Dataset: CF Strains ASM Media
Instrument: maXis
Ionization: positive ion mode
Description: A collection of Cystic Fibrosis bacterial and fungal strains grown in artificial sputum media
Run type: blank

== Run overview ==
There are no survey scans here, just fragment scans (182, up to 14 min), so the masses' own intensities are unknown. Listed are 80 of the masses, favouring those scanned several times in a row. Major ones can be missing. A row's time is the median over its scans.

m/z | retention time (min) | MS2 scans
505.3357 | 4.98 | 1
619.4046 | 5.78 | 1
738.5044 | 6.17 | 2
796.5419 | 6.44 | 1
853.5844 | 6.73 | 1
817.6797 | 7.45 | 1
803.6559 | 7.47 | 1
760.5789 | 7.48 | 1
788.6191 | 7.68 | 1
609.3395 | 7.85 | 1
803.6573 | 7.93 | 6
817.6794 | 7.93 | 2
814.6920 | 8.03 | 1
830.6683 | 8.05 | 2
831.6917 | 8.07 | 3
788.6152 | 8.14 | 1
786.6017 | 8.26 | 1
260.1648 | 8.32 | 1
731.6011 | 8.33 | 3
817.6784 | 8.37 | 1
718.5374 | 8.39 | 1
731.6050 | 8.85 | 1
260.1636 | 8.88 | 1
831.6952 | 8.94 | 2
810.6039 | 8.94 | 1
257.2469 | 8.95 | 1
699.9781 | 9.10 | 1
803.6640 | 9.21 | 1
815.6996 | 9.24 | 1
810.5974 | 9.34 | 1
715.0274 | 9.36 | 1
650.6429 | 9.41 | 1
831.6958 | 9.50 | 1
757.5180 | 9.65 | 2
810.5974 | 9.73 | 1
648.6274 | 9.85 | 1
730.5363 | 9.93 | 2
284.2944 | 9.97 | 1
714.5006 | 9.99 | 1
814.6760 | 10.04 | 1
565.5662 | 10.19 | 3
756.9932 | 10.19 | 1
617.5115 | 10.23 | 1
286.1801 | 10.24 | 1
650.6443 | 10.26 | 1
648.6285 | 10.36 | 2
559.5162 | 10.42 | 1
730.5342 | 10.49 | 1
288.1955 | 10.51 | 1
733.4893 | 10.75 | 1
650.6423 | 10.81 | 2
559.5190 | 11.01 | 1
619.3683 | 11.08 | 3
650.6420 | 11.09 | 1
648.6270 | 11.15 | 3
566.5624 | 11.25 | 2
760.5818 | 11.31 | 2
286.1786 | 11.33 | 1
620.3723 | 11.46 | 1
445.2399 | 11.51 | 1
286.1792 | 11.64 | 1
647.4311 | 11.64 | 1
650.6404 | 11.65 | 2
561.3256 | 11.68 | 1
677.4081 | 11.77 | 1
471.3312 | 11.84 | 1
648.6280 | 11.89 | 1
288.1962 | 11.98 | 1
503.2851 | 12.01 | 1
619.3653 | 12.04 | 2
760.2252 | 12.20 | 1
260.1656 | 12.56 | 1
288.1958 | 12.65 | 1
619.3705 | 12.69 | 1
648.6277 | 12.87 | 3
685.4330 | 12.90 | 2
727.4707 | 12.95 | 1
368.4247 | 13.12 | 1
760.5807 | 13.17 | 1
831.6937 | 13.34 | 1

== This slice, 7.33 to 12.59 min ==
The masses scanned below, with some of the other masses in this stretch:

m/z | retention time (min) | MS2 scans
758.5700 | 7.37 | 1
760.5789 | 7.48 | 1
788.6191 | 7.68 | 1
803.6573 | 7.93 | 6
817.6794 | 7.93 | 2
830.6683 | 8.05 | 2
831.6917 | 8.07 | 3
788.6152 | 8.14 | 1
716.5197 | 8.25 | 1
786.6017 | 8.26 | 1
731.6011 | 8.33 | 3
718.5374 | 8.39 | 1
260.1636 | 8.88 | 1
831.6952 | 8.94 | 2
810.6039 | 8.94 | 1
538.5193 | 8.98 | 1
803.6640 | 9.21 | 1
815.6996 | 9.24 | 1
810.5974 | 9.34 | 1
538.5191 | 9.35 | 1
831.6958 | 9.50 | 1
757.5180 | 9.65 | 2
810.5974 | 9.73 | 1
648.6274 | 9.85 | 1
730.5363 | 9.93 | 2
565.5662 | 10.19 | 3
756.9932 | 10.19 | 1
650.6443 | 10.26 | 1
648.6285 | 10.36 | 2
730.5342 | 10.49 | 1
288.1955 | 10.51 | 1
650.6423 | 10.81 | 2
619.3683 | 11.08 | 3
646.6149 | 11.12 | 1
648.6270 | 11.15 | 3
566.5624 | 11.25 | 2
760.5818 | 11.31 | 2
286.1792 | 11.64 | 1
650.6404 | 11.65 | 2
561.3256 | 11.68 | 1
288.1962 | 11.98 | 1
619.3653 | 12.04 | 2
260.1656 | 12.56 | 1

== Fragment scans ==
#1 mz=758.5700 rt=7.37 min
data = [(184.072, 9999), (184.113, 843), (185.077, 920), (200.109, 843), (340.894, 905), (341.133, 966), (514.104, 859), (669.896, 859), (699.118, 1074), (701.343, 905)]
Composition C42H81NO8P+; not identified further. Class: Glycerophospholipids.
Peak formulas, by exact mass:
184.113 = C13H14N+

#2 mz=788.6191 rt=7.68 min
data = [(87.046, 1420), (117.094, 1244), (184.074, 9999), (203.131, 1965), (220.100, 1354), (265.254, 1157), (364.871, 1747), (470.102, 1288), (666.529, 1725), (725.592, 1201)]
phosphatidylcholine; PC 36:1; C44H86NO8P; [M+H]+.
Peak formulas, by exact mass:
265.254 = C18H33O+

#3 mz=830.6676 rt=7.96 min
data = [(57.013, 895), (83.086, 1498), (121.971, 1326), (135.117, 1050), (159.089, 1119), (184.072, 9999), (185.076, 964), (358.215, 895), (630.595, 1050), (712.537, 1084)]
PC 39:1, C47H92NO8P, [M+H]+; phosphatidylcholine by its class-specific fragments.
Peak formulas, by exact mass:
135.117 = C10H15+
83.086 = C6H11+

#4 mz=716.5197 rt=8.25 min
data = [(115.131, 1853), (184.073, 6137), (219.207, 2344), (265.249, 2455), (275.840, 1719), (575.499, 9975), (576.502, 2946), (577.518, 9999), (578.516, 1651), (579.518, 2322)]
Composition C39H75NO8P+; not identified further. Class: Glycerophospholipids.
Peak formulas, by exact mass:
578.516 = C36H68NO4+ (loss of C3H7O4P)
577.518 = C37H69O4+ (loss of C2H6NO4P)

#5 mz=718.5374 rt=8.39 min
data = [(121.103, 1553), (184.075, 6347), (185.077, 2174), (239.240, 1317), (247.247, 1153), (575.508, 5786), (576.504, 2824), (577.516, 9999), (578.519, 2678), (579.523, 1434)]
Composition C39H77NO8P+; not identified further. Class: Glycerophospholipids.
Peak formulas, by exact mass:
577.516 = C37H69O4+ (loss of C2H8NO4P)
575.508 = C37H67O4+

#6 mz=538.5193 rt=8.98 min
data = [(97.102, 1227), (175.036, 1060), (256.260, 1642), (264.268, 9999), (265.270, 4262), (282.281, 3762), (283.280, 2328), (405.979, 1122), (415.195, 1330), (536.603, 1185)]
Fragments are those of a ceramide. Mass fits Cer 18:1;O2/16:0, C34H67NO3, as [M+H]+.
Peak formulas, by exact mass:
282.281 = C18H36NO+
264.268 = C18H34N+
97.102 = C7H13+

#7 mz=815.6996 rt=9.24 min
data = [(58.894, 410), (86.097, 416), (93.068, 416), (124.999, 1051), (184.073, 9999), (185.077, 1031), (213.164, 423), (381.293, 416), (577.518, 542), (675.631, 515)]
Fragments are those of a sphingomyelin. Mass fits SM 42:1;O2, C47H95N2O6P, as [M+H]+.
Peak formulas, by exact mass:
213.164 = C16H21+
86.097 = C5H12N+

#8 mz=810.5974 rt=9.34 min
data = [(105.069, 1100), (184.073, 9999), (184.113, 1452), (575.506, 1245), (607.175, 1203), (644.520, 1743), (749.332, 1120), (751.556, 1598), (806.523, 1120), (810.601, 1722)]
phosphatidylcholine; PC 38:4; C46H84NO8P; [M+H]+.
Peak formulas, by exact mass:
810.601 = C46H85NO8P+ (precursor)
575.506 = C37H67O4+
184.113 = C13H14N+
105.069 = C8H9+

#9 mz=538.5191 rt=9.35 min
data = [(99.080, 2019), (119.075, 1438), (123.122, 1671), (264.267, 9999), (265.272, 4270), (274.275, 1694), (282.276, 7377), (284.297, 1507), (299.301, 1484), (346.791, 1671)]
Level 3: Cer 18:1;O2/16:0 | C34H67NO3 | [M+H]+.
Peak formulas, by exact mass:
284.297 = C18H38NO+
274.275 = C16H36NO2+
264.267 = C18H34N+
99.080 = C6H11O+

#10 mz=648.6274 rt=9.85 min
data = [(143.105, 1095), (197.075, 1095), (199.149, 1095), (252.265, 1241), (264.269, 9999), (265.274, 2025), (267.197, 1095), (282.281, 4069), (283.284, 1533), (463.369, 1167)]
ceramide; Cer 18:1;O2/24:1; C42H81NO3; [M+H]+.
Peak formulas, by exact mass:
282.281 = C18H36NO+
267.197 = C16H27O3+
264.269 = C18H34N+
199.149 = C15H19+

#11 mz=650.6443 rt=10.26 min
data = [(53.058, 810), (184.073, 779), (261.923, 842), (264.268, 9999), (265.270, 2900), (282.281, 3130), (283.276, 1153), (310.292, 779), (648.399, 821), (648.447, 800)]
Fragments are those of a ceramide. Mass fits Cer 18:1;O2/24:0, C42H83NO3, as [M+H]+.
Peak formulas, by exact mass:
282.281 = C18H36NO+
264.268 = C18H34N+

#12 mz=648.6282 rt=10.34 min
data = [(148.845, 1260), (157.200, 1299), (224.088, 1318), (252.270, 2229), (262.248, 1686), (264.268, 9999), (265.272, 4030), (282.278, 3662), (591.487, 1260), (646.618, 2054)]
ceramide; Cer 18:1;O2/24:1; C42H81NO3; [M+H]+. Double-bond positions are not determined.
Peak formulas, by exact mass:
282.278 = C18H36NO+
264.268 = C18H34N+
252.270 = C17H34N+

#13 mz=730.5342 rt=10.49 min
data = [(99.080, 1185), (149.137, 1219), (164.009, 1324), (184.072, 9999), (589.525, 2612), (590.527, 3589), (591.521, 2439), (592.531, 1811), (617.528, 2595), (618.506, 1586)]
phosphatidylcholine; PC 32:2; C40H76NO8P; [M+H]+.
Peak formulas, by exact mass:
617.528 = C36H74O5P+ (loss of C4H3NO3)
592.531 = C37H70NO4+ (loss of C3H7O4P)
590.527 = C34H73NO4P+ (loss of C6H4O4)
99.080 = C6H11O+

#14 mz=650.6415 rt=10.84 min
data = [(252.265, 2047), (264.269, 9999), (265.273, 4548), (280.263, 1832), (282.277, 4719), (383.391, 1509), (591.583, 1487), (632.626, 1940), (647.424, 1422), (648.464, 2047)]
The fragments point to ceramide: Cer 18:1;O2/24:0, C42H83NO3, [M+H]+.
Peak formulas, by exact mass:
383.391 = C25H51O2+
282.277 = C18H36NO+
280.263 = C18H34NO+
264.269 = C18H34N+

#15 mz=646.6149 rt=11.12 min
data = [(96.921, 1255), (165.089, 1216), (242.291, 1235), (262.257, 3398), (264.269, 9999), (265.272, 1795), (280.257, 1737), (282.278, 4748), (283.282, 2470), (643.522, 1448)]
Level 3: Cer 18:1;O2/24:2 | C42H79NO3 | [M+H]+.
Peak formulas, by exact mass:
282.278 = C18H36NO+
264.269 = C18H34N+

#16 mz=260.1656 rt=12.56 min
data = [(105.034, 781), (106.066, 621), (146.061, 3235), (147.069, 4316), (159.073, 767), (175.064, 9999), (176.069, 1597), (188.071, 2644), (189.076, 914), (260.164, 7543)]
[M+H]+ of C16H21NO2. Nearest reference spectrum 2-heptyl-3-hydroxy-4(1H)-Quinolone, CCCCCCCc1[nH]c2ccccc2c(=O)c1O; the fit is partial, so an isomer is as likely. (Quinolines and derivatives).
Peak formulas, by exact mass:
260.164 = C16H22NO2+ (precursor)
188.071 = C11H10NO2+ (loss of C5H12)
146.061 = C9H8NO+ (loss of C7H14O)

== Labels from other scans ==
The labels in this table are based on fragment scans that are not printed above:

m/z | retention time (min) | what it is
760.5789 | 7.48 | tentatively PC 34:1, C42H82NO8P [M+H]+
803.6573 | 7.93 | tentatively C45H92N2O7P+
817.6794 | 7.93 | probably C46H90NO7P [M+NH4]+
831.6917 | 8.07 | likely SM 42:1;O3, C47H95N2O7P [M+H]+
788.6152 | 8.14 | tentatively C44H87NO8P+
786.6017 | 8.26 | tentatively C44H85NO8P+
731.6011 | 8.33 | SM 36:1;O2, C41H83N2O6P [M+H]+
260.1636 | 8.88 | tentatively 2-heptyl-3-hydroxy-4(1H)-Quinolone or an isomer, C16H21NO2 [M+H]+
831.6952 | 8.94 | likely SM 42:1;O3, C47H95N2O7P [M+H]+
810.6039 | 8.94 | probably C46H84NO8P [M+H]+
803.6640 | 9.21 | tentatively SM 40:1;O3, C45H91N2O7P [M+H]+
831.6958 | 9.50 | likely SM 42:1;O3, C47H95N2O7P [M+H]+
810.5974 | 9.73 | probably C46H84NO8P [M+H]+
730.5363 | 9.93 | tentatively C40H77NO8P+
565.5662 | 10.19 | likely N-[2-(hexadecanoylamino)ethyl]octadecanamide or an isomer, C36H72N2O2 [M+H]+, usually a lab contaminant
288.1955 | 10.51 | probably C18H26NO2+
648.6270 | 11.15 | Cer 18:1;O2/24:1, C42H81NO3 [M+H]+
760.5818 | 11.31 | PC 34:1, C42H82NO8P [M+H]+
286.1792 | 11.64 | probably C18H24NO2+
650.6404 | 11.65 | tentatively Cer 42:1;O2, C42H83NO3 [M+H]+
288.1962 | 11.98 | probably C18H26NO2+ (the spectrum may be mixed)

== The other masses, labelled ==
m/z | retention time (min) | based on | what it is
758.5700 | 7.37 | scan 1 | C42H81NO8P+
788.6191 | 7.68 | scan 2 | PC 36:1, C44H86NO8P [M+H]+
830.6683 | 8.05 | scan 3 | PC 39:1, C47H92NO8P [M+H]+
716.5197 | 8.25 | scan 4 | C39H75NO8P+
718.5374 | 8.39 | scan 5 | C39H77NO8P+
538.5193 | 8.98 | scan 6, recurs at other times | Cer 18:1;O2/16:0, C34H67NO3 [M+H]+ (perhaps background, or a peak's tail)
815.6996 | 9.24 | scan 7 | SM 42:1;O2, C47H95N2O6P [M+H]+
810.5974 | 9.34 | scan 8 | PC 38:4, C46H84NO8P [M+H]+
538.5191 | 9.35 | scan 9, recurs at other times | Cer 18:1;O2/16:0, C34H67NO3 [M+H]+ (perhaps background, or a peak's tail)
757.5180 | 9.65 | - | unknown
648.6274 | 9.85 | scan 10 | Cer 18:1;O2/24:1, C42H81NO3 [M+H]+
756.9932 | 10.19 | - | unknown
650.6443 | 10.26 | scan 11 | Cer 18:1;O2/24:0, C42H83NO3 [M+H]+
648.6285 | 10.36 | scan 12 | Cer 18:1;O2/24:1, C42H81NO3 [M+H]+
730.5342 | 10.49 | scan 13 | PC 32:2, C40H76NO8P [M+H]+
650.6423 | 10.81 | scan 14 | Cer 18:1;O2/24:0, C42H83NO3 [M+H]+
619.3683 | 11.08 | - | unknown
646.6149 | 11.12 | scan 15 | Cer 18:1;O2/24:2, C42H79NO3 [M+H]+
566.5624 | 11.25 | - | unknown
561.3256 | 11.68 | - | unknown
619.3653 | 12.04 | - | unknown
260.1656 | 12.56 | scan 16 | tentatively 2-heptyl-3-hydroxy-4(1H)-Quinolone or an isomer, C16H21NO2 [M+H]+